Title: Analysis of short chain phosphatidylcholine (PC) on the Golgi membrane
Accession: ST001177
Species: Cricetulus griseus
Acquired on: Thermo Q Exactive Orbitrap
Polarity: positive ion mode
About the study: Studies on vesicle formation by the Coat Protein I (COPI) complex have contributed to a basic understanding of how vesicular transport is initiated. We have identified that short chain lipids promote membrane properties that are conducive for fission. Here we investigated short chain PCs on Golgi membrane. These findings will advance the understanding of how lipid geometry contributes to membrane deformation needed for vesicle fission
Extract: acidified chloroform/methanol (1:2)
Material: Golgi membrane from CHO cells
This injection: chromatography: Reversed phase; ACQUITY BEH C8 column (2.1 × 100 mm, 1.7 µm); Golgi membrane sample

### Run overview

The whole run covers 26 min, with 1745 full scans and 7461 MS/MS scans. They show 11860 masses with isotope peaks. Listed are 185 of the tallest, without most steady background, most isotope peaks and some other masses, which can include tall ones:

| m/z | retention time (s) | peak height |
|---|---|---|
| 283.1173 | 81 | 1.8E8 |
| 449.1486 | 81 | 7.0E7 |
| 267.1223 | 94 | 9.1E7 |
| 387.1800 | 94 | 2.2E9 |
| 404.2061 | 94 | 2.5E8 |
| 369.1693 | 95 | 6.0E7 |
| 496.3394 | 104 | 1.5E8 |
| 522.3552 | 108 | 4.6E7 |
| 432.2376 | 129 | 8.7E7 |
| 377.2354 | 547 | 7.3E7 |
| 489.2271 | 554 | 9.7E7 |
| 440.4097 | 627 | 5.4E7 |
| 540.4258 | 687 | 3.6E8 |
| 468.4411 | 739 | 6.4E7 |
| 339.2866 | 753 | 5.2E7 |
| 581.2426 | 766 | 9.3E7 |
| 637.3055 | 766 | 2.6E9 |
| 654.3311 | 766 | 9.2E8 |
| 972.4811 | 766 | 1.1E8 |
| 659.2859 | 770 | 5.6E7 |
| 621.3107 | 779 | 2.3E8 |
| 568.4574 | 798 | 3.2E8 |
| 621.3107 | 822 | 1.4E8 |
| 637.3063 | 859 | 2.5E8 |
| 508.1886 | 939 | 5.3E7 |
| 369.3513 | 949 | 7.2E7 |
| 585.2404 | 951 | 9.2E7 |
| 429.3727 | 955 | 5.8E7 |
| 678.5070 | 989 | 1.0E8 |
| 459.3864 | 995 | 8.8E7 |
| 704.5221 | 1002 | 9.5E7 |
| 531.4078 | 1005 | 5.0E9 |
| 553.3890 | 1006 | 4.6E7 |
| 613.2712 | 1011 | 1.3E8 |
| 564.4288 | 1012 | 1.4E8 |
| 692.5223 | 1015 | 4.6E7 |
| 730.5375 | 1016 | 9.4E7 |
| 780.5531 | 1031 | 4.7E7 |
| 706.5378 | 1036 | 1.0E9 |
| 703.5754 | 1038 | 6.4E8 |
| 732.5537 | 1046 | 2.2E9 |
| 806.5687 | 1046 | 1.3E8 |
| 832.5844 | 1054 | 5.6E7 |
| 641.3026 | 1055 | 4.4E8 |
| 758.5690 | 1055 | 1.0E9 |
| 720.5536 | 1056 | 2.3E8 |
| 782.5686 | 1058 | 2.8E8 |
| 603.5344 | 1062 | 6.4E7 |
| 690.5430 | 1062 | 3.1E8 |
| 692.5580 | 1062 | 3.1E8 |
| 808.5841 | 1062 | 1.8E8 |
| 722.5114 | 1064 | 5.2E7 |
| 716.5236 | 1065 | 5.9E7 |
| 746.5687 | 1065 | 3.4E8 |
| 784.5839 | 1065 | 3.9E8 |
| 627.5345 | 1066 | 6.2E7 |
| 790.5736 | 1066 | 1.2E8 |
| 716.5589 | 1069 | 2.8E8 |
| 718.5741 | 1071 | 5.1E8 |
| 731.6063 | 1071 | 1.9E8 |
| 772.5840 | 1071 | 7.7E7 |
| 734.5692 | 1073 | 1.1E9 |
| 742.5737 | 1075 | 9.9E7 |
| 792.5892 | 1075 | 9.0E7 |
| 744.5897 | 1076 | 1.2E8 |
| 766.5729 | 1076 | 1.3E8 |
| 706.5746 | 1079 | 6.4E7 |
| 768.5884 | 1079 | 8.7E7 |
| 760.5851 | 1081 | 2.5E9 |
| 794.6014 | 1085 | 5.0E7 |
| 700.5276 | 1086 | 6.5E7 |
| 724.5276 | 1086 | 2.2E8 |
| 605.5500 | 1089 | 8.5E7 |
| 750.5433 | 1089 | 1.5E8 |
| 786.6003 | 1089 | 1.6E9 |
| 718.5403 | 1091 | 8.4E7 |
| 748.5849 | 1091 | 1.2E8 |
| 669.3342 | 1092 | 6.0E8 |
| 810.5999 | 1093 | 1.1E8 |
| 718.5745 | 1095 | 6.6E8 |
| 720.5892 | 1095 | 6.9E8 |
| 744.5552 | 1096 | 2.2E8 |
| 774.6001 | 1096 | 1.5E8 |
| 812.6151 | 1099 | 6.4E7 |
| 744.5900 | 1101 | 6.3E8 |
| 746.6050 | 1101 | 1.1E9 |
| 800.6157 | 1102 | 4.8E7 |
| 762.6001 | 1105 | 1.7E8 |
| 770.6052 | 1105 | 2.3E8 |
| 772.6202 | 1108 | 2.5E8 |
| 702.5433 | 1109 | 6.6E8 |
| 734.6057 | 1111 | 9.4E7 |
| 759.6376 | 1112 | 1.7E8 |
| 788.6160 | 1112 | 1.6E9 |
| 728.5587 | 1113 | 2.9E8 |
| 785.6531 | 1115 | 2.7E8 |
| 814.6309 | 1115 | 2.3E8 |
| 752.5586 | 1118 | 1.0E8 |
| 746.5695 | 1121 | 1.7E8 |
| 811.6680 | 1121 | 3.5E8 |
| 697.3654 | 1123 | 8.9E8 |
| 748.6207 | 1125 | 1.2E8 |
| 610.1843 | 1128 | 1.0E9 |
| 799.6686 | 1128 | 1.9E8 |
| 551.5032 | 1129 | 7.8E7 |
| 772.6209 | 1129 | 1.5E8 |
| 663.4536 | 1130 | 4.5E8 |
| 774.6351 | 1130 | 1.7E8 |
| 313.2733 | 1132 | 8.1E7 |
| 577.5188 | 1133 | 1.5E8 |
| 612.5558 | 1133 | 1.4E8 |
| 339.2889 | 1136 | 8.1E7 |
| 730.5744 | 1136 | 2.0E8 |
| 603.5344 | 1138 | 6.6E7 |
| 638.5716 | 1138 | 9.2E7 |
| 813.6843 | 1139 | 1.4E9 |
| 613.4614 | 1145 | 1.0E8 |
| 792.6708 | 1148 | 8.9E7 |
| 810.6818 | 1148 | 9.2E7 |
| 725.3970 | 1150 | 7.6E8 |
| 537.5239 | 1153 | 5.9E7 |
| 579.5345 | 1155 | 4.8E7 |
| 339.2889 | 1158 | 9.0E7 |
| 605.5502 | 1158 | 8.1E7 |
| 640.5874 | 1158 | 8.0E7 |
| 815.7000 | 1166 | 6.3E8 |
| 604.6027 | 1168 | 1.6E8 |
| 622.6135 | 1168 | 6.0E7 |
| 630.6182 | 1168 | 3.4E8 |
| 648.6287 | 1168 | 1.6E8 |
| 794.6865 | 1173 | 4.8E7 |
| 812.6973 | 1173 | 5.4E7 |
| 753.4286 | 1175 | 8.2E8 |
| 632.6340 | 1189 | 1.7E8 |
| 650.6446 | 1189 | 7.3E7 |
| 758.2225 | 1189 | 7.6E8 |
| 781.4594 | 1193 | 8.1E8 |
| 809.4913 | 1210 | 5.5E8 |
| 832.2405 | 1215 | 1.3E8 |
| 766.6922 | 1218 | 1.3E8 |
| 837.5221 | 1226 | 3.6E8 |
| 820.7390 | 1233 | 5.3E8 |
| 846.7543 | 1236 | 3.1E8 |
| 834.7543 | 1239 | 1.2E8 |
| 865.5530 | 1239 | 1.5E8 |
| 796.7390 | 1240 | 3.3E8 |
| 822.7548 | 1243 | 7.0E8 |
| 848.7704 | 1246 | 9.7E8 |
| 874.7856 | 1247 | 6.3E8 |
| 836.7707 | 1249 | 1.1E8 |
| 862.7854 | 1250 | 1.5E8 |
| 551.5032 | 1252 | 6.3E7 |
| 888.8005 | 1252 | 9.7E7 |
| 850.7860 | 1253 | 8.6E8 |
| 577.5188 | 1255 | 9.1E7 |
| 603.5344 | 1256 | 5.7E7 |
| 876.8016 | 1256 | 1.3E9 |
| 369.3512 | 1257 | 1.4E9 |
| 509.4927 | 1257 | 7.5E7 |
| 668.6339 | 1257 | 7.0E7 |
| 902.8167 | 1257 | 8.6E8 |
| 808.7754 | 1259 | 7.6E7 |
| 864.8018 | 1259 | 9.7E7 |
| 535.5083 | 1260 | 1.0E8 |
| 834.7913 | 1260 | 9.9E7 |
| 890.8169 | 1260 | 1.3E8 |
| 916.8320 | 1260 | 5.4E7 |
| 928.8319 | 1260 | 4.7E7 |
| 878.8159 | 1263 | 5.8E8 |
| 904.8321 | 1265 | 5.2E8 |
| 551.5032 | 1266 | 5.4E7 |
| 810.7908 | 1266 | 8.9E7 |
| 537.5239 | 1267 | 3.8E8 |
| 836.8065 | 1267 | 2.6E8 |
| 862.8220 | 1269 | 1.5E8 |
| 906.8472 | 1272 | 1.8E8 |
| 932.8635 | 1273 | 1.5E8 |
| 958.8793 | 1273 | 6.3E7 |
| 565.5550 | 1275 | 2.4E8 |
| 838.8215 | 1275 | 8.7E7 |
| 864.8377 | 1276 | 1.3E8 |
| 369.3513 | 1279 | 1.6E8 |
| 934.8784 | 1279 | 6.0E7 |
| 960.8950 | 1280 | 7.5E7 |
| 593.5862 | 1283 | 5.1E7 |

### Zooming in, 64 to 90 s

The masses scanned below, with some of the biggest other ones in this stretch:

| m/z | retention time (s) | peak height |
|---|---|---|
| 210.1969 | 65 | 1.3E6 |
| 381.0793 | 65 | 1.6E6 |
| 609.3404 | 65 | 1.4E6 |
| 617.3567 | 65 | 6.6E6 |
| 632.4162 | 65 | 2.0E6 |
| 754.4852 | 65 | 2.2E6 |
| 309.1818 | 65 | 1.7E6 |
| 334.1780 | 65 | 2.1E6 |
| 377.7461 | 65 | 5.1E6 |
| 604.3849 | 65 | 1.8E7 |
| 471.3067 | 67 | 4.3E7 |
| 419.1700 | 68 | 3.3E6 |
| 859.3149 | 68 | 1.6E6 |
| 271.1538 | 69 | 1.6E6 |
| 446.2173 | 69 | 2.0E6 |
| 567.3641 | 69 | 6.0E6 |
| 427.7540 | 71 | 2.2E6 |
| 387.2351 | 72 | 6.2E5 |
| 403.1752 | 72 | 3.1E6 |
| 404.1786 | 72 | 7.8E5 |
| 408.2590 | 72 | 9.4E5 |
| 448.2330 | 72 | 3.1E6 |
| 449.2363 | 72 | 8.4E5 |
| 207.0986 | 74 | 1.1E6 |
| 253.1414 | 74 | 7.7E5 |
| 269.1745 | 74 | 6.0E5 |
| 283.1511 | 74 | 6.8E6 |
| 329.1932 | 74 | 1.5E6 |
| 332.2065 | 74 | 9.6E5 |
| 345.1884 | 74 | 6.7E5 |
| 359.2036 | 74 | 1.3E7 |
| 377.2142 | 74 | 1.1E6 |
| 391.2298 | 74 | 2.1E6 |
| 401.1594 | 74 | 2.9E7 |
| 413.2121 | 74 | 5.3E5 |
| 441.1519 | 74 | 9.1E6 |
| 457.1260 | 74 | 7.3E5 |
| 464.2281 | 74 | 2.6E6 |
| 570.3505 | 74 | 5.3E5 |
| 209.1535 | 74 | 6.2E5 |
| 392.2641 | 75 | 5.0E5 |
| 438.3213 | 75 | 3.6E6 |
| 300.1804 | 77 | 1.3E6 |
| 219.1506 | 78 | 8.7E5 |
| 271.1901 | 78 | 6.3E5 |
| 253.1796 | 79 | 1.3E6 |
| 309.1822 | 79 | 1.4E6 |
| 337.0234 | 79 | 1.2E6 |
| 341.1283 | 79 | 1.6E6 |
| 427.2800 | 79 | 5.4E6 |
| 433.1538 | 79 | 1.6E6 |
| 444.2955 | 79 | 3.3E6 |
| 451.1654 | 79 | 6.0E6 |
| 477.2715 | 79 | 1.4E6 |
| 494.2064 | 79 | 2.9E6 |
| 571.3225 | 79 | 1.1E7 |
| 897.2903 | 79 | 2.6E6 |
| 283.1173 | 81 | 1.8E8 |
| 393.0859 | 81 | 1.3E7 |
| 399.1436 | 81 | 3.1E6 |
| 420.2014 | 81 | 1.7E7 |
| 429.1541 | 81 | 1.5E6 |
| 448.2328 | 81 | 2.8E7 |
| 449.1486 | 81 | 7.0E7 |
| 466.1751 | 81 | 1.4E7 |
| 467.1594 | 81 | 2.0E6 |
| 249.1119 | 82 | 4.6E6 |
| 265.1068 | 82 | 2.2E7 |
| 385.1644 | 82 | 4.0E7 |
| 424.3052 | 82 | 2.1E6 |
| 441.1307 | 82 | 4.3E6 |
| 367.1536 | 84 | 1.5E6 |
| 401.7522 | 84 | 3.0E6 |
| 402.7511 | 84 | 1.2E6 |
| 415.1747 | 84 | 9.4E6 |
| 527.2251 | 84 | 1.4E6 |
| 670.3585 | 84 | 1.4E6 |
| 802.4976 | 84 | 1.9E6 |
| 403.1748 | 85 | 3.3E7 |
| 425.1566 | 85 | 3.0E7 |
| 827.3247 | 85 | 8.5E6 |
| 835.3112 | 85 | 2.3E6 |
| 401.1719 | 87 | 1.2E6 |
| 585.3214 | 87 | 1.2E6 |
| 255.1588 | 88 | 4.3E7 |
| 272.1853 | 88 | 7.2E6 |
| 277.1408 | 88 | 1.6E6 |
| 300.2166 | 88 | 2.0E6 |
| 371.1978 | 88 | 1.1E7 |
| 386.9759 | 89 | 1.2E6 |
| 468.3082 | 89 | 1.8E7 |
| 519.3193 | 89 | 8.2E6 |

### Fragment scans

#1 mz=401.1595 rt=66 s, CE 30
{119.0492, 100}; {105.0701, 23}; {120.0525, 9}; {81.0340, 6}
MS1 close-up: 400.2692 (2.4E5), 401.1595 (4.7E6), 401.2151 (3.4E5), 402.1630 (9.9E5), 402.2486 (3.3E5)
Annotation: Likely formula C22H24O7 ([M+H]+, ion C22H25O7+). Confidence 0.95.
Peak assignments: 81.0340: C5H5O+; 105.0701: C8H9+; 119.0492: C8H7O+

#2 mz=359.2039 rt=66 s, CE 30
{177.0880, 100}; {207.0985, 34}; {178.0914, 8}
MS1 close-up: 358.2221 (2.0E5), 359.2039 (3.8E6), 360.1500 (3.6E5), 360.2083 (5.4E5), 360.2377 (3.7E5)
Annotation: Composition C14H27N6O5+; not identified further. Confidence 0.97. Likely class: Organonitrogen compounds.
Peak assignments: 207.0985: C7H15N2O5+

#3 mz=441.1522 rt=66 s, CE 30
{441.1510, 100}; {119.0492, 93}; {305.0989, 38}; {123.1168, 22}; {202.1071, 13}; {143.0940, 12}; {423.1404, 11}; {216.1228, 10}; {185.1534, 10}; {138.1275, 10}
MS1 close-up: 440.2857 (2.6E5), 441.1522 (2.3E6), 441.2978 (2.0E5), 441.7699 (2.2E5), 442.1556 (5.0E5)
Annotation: Best ion formula, uncertain: C22H26NaO8+. Confidence 0.57.
Peak assignments: 119.0492: C8H7O+; 185.1534: C11H21O2+; 441.1510: precursor

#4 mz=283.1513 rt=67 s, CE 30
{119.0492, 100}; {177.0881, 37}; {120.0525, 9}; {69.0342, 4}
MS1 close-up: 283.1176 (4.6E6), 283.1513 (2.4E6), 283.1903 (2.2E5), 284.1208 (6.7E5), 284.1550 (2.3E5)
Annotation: No confident match or formula. The spectrum may be mixed.

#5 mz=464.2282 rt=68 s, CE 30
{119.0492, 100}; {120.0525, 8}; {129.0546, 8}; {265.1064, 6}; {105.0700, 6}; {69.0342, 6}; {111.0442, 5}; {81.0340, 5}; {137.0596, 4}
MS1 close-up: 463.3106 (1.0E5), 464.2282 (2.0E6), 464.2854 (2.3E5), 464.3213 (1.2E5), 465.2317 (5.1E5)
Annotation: Formula candidates: C24H34NO8+ 0.72. Top candidate: [M+NH4]+ of C24H30O8. Assuming C24H34NO8+: assigned product ions: 137.0596 C8H9O2+, 129.0546 C6H9O3+, 119.0492 C8H7O+, 111.0442 C6H7O2+, 105.0700 C8H9+, 81.0340 C5H5O+, 69.0342 C4H5O+.

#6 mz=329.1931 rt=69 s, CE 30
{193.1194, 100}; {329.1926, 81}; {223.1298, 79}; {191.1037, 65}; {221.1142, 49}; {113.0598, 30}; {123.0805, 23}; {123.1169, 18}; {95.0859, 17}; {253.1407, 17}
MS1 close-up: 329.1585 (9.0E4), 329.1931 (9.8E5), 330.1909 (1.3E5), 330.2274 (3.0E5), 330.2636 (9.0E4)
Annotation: Best ion formula, uncertain: C13H25N6O4+. This spectrum alone may not be enough to confirm it. Confidence 0.79.
Peak assignments: 95.0859: C7H11+; 113.0598: C6H9O2+; 123.0805: C8H11O+; 191.1037: C7H15N2O4+; 223.1298: C9H15N6O+; 253.1407: C10H17N6O2+; 329.1926: precursor
Chance of each structure for C13H24N6O4 [M+H]+: H-Gly-Pro-Arg-OH, NCC(=O)N1CCCC1C(=O)NC(CCCN=C(N)N)C(=O)O: 0.47; none of these: 0.53

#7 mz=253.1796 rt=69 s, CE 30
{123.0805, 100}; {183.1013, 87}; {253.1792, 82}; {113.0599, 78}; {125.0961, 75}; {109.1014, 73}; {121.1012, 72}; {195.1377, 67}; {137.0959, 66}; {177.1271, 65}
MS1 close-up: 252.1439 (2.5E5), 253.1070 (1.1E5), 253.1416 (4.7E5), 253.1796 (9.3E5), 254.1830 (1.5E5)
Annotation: Likely formula C15H24O3 ([M+H]+, ion C15H25O3+). Confidence 0.91.
Peak assignments: 109.1014: C8H13+; 113.0599: C6H9O2+; 121.1012: C9H13+; 123.0805: C8H11O+; 125.0961: C8H13O+; 137.0959: C9H13O+; 177.1271: C12H17O+; 183.1013: C10H15O3+; 195.1377: C12H19O2+; 253.1792: precursor

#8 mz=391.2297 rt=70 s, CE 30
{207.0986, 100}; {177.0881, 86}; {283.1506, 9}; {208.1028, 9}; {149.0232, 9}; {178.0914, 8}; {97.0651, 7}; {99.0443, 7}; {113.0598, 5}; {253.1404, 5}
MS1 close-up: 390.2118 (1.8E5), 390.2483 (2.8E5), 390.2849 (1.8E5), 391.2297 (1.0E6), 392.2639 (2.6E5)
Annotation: [M+H]+ of C15H30N6O6, probably Hexa(methoxymethyl)melamine, COCN(COC)c1nc(N(COC)COC)nc(N(COC)COC)n1. Confidence 0.88.
Peak assignments: 97.0651: C6H9O+; 99.0443: C5H7O2+; 113.0598: C6H9O2+; 149.0232: C8H5O3+; 253.1404: C9H21N2O6+
Chance of each structure for C15H30N6O6 [M+H]+: Hexa(methoxymethyl)melamine, COCN(COC)c1nc(N(COC)COC)nc(N(COC)COC)n1: 0.88; none of these: 0.12

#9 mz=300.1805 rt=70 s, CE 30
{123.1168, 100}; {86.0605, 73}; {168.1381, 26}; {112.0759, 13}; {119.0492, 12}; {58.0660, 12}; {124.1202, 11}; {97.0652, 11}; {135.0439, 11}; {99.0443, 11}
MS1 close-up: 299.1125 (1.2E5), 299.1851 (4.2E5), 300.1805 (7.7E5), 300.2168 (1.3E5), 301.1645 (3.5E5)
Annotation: Best ion formula, uncertain: C15H26NO5+. Confidence 0.81.
Peak assignments: 58.0660: C3H8N+; 86.0605: C4H8NO+; 97.0652: C6H9O+; 99.0443: C5H7O2+; 112.0759: C6H10NO+; 119.0492: C8H7O+; 135.0439: C8H7O2+; 168.1381: C10H18NO+

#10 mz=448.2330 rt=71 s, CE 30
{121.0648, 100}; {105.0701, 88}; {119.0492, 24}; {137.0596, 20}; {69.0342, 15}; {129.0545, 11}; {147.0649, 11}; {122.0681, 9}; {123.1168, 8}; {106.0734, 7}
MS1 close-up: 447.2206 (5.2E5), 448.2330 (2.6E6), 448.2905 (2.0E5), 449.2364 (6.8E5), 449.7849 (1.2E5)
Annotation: Formula candidates: C24H34NO7+ 0.85. Assuming C24H34NO7+: peaks explained: 147.0649 C6H11O4+, 137.0596 C8H9O2+, 129.0545 C6H9O3+, 121.0648 C8H9O+, 119.0492 C8H7O+, 105.0701 C8H9+, 69.0342 C4H5O+.

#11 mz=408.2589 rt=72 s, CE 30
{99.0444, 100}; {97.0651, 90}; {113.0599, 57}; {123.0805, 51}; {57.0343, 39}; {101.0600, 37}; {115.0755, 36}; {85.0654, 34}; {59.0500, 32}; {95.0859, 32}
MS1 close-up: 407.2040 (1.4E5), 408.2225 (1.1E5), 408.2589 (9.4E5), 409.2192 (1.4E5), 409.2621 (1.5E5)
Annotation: Likely formula C19H34O8 ([M+NH4]+, ion C19H38NO8+). Confidence 0.94.
Peak assignments: 57.0343: C3H5O+; 59.0500: C3H7O+; 85.0654: C5H9O+; 95.0859: C7H11+; 97.0651: C6H9O+; 99.0444: C5H7O2+; 101.0600: C5H9O2+; 113.0599: C6H9O2+; 115.0755: C6H11O2+; 123.0805: C8H11O+

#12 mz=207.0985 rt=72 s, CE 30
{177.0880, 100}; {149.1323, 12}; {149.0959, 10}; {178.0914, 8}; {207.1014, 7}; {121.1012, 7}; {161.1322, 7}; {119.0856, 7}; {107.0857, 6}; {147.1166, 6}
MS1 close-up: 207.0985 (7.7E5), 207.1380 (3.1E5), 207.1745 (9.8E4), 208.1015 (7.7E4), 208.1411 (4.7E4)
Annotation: Elutes with scan 8, whose fragments include this mass, so it may be a piece formed before the scan. Going by this scan only: Composition C8H11N6O+; not identified further. May be an in-source fragment. Confidence 0.96.
Peak assignments: 177.0880: C7H9N6+; 207.1014: precursor

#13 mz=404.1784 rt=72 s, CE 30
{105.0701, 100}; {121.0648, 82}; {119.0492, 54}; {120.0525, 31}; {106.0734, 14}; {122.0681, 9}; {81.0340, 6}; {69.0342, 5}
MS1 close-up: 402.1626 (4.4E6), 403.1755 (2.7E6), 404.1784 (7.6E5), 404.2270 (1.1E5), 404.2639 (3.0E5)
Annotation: By mass alone: 121.0648 C8H9O+, 105.0701 C8H9+, 81.0340 C5H5O+, 69.0342 C4H5O+. The spectrum may be mixed.

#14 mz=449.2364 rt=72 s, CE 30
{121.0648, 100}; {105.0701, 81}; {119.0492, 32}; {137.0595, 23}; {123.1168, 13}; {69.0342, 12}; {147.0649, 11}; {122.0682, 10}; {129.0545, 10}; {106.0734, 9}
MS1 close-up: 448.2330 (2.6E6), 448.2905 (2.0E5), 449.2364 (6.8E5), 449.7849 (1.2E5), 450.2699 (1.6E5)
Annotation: By mass alone: 121.0648 C8H9O+, 105.0701 C8H9+, 69.0342 C4H5O+.

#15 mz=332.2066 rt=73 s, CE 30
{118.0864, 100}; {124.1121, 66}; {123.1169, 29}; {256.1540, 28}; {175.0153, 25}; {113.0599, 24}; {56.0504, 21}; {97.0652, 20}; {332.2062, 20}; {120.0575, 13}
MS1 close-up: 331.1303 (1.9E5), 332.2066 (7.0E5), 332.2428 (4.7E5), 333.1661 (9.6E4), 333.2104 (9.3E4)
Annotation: Best ion formula, uncertain: C16H30NO6+. Confidence 0.57.
Peak assignments: 56.0504: C3H6N+; 97.0652: C6H9O+; 113.0599: C6H9O2+; 118.0864: C5H12NO2+; 120.0575: C8H8O+•; 124.1121: C8H14N+; 256.1540: C13H22NO4+; 332.2062: precursor

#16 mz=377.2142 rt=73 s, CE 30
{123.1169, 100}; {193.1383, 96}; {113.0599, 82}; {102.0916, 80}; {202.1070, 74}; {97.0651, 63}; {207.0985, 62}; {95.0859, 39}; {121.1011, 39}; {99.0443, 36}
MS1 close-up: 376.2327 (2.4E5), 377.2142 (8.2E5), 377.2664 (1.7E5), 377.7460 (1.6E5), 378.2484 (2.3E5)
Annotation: Best ion formula, uncertain: C14H29N6O6+. Another ion of the same compound would help confirm this. Confidence 0.86.
Peak assignments: 95.0859: C7H11+; 97.0651: C6H9O+; 99.0443: C5H7O2+; 102.0916: C5H12NO+; 113.0599: C6H9O2+; 121.1011: C9H13+; 202.1070: C9H16NO4+

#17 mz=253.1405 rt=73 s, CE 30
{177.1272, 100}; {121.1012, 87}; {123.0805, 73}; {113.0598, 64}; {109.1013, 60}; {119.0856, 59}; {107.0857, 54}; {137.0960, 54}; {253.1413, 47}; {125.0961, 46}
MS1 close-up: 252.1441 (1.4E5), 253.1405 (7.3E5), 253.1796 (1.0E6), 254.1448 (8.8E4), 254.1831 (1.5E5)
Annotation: Comes out with scan 6, whose fragments include this mass, so it may be a piece formed before the scan. Without that clue: Best ion formula, uncertain: C12H22NaO4+. This spectrum alone may not be enough to confirm it. Confidence 0.58. The spectrum may be mixed.
Peak assignments: 107.0857: C8H11+; 109.1013: C8H13+; 113.0598: C6H9O2+; 119.0856: C9H11+; 121.1012: C9H13+; 123.0805: C8H11O+; 125.0961: C8H13O+; 137.0960: C9H13O+; 177.1272: C12H17O+; 253.1413: precursor

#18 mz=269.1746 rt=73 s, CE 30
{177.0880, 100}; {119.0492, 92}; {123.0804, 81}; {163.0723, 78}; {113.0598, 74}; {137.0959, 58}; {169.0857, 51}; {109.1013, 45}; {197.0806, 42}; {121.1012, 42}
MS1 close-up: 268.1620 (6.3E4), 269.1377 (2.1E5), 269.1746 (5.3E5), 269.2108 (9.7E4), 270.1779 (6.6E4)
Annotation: Likely formula C15H24O4 ([M+H]+, ion C15H25O4+). Confidence 0.91.
Peak assignments: 109.1013: C8H13+; 113.0598: C6H9O2+; 119.0492: C8H7O+; 121.1012: C9H13+; 123.0804: C8H11O+; 137.0959: C9H13O+; 169.0857: C9H13O3+; 197.0806: C10H13O4+

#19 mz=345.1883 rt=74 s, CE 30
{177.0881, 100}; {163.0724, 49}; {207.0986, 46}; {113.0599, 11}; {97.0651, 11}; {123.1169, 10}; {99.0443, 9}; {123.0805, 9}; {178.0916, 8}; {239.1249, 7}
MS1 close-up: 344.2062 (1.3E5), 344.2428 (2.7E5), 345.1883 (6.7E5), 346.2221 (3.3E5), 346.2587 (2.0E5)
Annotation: By mass alone: 123.0805 C8H11O+, 113.0599 C6H9O2+, 99.0443 C5H7O2+, 97.0651 C6H9O+.

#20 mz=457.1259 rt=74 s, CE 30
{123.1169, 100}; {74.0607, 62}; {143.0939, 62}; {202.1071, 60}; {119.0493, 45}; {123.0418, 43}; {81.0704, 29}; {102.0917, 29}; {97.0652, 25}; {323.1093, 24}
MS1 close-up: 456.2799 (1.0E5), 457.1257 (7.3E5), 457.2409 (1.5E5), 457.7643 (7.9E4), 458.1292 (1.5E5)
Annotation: Best ion formula, uncertain: C22H26KO8+. Another ion of the same compound would help confirm this. Confidence 0.90.
Peak assignments: 81.0704: C6H9+; 97.0652: C6H9O+; 119.0493: C8H7O+

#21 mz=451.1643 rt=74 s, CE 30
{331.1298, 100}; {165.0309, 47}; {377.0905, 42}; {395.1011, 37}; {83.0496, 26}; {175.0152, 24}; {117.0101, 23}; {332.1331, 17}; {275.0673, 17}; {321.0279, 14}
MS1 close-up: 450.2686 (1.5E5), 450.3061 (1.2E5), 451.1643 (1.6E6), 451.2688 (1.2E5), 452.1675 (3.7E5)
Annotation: Best ion formula, uncertain: C19H33O8P2+.

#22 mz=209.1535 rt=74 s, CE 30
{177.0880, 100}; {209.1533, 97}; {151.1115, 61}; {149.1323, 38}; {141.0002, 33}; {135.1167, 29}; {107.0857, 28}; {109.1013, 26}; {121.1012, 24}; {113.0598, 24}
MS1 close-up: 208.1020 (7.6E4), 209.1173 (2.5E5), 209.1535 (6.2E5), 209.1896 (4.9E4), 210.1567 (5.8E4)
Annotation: Likely formula C13H20O2 ([M+H]+, ion C13H21O2+). Confidence 0.71.
Peak assignments: 107.0857: C8H11+; 109.1013: C8H13+; 113.0598: C6H9O2+; 121.1012: C9H13+; 135.1167: C10H15+; 149.1323: C11H17+; 151.1115: C10H15O+; 209.1533: precursor
Chance of each structure for C13H20O2 [M+H]+: CC(=O)C=CC12OC1(C)CCCC2(C)C: 0.08; hydroxy-beta-ionone, CC(=O)C=CC1=C(C)CC(O)CC1(C)C: 0.04; none of these: 0.88

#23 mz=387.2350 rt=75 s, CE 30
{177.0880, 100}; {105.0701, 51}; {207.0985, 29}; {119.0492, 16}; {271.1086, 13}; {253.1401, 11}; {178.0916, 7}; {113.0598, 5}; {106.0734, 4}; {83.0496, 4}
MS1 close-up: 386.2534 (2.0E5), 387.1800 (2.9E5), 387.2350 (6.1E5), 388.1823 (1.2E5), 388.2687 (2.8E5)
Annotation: By mass alone: 105.0701 C8H9+.

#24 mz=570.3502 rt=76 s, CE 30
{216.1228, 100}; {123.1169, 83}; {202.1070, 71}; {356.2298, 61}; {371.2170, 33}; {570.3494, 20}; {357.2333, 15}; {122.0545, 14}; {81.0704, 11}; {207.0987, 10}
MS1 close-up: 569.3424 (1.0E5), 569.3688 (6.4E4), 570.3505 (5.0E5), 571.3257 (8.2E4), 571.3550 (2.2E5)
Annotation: By mass alone: 81.0704 C6H9+.

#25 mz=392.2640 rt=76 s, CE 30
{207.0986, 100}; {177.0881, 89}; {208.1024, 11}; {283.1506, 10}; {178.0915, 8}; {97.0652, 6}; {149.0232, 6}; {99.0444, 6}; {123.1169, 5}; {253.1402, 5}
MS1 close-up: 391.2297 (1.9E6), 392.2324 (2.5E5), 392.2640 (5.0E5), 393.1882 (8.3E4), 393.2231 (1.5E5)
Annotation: Best ion formula, uncertain: C19H38NO7+. This spectrum alone may not be enough to confirm it. Much of the strong signal is not assigned to this ion.

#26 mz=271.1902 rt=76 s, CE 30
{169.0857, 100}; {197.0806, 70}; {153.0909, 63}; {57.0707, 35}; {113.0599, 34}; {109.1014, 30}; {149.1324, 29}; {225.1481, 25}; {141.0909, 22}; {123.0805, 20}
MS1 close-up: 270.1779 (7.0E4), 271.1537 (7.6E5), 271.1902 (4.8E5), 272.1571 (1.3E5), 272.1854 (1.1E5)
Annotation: Likely formula C15H26O4 ([M+H]+, ion C15H27O4+). Confidence 0.85. The spectrum may be mixed.
Peak assignments: 57.0707: C4H9+; 109.1014: C8H13+; 113.0599: C6H9O2+; 123.0805: C8H11O+; 141.0909: C8H13O2+; 149.1324: C11H17+; 153.0909: C9H13O2+; 169.0857: C9H13O3+; 225.1481: C13H21O3+

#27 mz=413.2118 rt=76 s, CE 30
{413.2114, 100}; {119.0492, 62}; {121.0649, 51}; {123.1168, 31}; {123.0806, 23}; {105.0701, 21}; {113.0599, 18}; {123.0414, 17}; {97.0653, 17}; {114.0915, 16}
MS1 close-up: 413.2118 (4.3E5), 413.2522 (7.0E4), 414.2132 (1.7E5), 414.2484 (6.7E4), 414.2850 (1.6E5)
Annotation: Appears at about the same time as scan 8, and the two masses fit one molecule, C15H30N6O6, as [M+H]+ there and [M+Na]+ here. Without that clue: By mass alone: 123.0806 C8H11O+, 121.0649 C8H9O+, 114.0915 C6H12NO+, 113.0599 C6H9O2+, 105.0701 C8H9+, 97.0653 C6H9O+.

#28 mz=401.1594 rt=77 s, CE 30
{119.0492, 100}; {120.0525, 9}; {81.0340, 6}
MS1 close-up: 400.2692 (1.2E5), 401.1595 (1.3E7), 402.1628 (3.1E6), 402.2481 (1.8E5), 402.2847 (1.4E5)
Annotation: Likely formula C22H24O7 ([M+H]+, ion C22H25O7+). Confidence 0.95.
Peak assignments: 81.0340: C5H5O+; 119.0492: C8H7O+

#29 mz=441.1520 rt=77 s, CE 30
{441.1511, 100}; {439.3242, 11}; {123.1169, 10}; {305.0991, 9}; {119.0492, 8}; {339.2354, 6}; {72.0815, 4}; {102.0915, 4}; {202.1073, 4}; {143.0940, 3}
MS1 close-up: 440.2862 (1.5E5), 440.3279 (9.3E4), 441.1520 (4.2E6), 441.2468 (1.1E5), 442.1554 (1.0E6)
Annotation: Best ion formula, uncertain: C22H26NaO8+. Confidence 0.64.
Peak assignments: 119.0492: C8H7O+; 305.0991: C14H18NaO6+; 441.1511: precursor

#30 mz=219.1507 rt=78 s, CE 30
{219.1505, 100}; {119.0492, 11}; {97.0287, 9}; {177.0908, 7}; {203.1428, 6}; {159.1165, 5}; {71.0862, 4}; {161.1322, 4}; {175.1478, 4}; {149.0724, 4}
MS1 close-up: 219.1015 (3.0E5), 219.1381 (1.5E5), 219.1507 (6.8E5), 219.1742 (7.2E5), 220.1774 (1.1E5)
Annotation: By mass alone: 161.1322 C12H17+, 159.1165 C12H15+, 71.0862 C5H11+. The spectrum may be mixed.

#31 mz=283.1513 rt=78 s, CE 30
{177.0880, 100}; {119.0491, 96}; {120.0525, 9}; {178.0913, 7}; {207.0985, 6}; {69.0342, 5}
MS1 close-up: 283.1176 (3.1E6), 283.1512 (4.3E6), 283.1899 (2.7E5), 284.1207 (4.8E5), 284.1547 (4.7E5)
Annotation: Unknown.

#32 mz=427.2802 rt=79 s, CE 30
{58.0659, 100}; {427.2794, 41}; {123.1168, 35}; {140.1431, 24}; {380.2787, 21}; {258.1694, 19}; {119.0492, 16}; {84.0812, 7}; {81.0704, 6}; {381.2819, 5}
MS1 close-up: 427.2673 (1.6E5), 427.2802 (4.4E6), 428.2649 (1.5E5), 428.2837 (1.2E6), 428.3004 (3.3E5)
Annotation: Likely formula C22H38N2O6 ([M+H]+, ion C22H39N2O6+). Confidence 0.74.
Peak assignments: 58.0659: C3H8N+; 81.0704: C6H9+; 84.0812: C5H10N+; 119.0492: C8H7O+; 140.1431: C9H18N+; 427.2794: precursor

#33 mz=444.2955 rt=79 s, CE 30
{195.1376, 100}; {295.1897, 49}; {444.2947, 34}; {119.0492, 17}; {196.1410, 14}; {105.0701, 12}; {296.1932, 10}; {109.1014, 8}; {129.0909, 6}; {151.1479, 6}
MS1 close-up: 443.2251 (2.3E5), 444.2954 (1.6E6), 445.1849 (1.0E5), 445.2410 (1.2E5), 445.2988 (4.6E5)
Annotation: Best ion formula, uncertain: C23H42NO7+. This spectrum alone may not be enough to confirm it. Confidence 0.78.
Peak assignments: 105.0701: C8H9+; 109.1014: C8H13+; 119.0492: C8H7O+; 129.0909: C7H13O2+; 151.1479: C11H19+; 195.1376: C12H19O2+; 444.2947: precursor

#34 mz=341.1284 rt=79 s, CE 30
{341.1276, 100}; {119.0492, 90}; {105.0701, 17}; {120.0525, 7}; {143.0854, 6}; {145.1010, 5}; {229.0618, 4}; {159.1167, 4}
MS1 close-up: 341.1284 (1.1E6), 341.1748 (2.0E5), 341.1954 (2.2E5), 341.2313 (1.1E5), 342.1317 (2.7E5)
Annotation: By mass alone: 145.1010 C11H13+, 143.0854 C11H11+, 105.0701 C8H9+.

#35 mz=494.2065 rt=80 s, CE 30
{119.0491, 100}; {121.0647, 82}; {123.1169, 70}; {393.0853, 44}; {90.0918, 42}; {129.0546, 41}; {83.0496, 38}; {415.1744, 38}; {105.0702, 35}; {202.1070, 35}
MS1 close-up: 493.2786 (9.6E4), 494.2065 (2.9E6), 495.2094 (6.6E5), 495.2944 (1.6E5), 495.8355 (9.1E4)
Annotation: By mass alone: 129.0546 C6H9O3+, 121.0647 C8H9O+, 105.0702 C8H9+, 90.0918 C4H12NO+, 83.0496 C5H7O+.

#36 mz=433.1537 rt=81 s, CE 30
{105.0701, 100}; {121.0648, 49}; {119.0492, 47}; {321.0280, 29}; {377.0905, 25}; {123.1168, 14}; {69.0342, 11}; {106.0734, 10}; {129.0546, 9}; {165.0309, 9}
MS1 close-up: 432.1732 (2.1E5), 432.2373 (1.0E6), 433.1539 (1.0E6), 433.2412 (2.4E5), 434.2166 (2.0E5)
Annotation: By mass alone: 129.0546 C6H9O3+, 121.0648 C8H9O+, 105.0701 C8H9+, 69.0342 C4H5O+.

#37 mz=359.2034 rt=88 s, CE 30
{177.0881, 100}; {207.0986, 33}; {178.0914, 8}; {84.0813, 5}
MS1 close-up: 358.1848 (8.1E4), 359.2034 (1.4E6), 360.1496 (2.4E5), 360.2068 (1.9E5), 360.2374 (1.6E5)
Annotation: Composition C14H27N6O5+; not identified further. Confidence 0.97. Likely class: Organonitrogen compounds.
Peak assignments: 84.0813: C5H10N+; 207.0986: C7H15N2O5+

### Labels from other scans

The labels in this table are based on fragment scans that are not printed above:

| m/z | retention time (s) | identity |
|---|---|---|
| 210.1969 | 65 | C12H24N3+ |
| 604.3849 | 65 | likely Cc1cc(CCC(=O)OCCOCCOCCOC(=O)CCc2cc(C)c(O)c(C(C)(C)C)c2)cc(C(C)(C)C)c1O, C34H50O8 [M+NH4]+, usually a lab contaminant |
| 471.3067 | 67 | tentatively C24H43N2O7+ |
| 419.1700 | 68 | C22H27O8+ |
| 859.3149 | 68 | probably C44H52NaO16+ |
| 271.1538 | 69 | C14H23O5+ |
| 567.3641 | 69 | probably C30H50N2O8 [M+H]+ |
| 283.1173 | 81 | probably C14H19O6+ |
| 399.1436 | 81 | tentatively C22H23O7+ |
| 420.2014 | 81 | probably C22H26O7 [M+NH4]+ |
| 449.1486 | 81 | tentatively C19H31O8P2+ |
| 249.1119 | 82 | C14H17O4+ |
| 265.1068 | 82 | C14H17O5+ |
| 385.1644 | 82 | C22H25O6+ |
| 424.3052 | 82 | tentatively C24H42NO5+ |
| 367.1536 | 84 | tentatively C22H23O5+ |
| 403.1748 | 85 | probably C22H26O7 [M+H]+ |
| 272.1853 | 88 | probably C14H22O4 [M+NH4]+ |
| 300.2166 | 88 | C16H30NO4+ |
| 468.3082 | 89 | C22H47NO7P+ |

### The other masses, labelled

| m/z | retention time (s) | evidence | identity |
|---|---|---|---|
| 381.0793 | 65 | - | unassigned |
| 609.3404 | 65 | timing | probably [M+Na]+ of the molecule that gives 604.3849 (C34H50O8), usually a lab contaminant |
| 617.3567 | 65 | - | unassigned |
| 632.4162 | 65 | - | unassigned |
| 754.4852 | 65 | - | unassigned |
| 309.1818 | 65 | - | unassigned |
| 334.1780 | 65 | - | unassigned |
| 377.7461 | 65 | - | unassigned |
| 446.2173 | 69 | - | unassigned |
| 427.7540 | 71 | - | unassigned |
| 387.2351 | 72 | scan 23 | unassigned |
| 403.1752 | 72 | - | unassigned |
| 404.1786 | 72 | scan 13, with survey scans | probably an isotope peak of 403.1752 |
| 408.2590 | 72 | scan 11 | probably C19H34O8 [M+NH4]+ |
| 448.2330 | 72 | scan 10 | unassigned |
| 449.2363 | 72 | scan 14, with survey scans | probably an isotope peak of 448.2330 |
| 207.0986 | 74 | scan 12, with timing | C8H11N6O+, probably an in-source fragment of the molecule that gives 391.2298 (likely Hexa(methoxymethyl)melamine), usually a lab contaminant |
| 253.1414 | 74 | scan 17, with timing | C12H22NaO4+, probably an in-source fragment of the molecule that gives 329.1932 (tentatively C13H25N6O4+) |
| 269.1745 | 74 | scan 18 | probably C15H24O4 [M+H]+ |
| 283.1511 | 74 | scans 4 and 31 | unassigned |
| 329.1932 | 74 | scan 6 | tentatively C13H25N6O4+ |
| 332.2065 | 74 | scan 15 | tentatively C16H30NO6+ |
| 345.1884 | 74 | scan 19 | unassigned |
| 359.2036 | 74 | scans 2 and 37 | C14H27N6O5+ |
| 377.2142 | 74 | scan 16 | tentatively C14H29N6O6+ |
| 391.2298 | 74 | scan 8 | likely Hexa(methoxymethyl)melamine, C15H30N6O6 [M+H]+, usually a lab contaminant |
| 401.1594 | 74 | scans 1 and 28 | probably C22H24O7 [M+H]+ |
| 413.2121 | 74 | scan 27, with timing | probably [M+Na]+ of the molecule that gives 391.2298 (likely Hexa(methoxymethyl)melamine), usually a lab contaminant |
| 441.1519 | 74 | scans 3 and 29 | tentatively C22H26NaO8+ |
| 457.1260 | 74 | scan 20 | tentatively C22H26KO8+ |
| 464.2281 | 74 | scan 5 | unassigned |
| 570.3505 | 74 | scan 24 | unassigned |
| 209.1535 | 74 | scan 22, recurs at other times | probably C13H20O2 [M+H]+ (perhaps background, or a peak's tail) |
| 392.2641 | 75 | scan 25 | tentatively C19H38NO7+ (the spectrum may be mixed) |
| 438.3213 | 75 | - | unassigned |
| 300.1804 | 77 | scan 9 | tentatively C15H26NO5+ |
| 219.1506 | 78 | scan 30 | unassigned |
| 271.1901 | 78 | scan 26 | probably C15H26O4 [M+H]+ (the spectrum may be mixed) |
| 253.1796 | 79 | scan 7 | probably C15H24O3 [M+H]+ |
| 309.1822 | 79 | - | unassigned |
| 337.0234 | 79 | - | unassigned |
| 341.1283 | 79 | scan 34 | unassigned |
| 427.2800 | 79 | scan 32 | probably C22H38N2O6 [M+H]+ |
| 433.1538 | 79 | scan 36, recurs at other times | unassigned (perhaps background, or a peak's tail) |
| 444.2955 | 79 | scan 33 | tentatively C23H42NO7+ |
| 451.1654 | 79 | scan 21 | tentatively C19H33O8P2+ |
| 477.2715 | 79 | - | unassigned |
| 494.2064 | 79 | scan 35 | unassigned |
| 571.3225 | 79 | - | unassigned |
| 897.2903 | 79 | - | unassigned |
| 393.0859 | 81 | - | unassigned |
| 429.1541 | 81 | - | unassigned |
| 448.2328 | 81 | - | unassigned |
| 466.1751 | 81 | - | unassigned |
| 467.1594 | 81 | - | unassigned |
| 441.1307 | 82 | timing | probably [M+K]+ of the molecule that gives 403.1748 (C22H26O7) |
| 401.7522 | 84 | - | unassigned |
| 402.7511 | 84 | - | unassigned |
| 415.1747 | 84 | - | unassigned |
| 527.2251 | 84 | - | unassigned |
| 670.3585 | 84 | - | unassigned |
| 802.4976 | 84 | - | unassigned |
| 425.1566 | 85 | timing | probably [M+Na]+ of the molecule that gives 403.1748 (C22H26O7) |
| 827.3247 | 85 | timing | probably [2M+Na]+ of the molecule that gives 403.1748 (C22H26O7) |
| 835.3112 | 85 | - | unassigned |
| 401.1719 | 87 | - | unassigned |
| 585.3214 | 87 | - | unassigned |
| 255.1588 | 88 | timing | probably [M+H]+ of the molecule that gives 272.1853 (C14H22O4) |
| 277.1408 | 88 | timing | probably [M+Na]+ of the molecule that gives 272.1853 (C14H22O4) |
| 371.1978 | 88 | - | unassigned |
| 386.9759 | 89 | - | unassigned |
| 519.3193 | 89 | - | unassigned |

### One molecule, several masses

- At 65 s, 2 masses probably come from one molecule, likely Cc1cc(CCC(=O)OCCOCCOCCOC(=O)CCc2cc(C)c(O)c(C(C)(C)C)c2)cc(C(C)(C)C)c1O (C34H50O8), usually a lab contaminant: 604.3849 [M+NH4]+ and 609.3404 [M+Na]+.
- At 74 s, 3 masses probably come from one molecule, likely Hexa(methoxymethyl)melamine (C15H30N6O6), usually a lab contaminant: 391.2298 [M+H]+, 413.2121 [M+Na]+ and 207.0986 fragment.
- At 85 s, 4 masses probably come from one molecule, C22H26O7: 403.1748 [M+H]+, 425.1566 [M+Na]+, 441.1307 [M+K]+ and 827.3247 [2M+Na]+.
- At 88 s, 3 masses probably come from one molecule, C14H22O4: 272.1853 [M+NH4]+, 255.1588 [M+H]+ and 277.1408 [M+Na]+.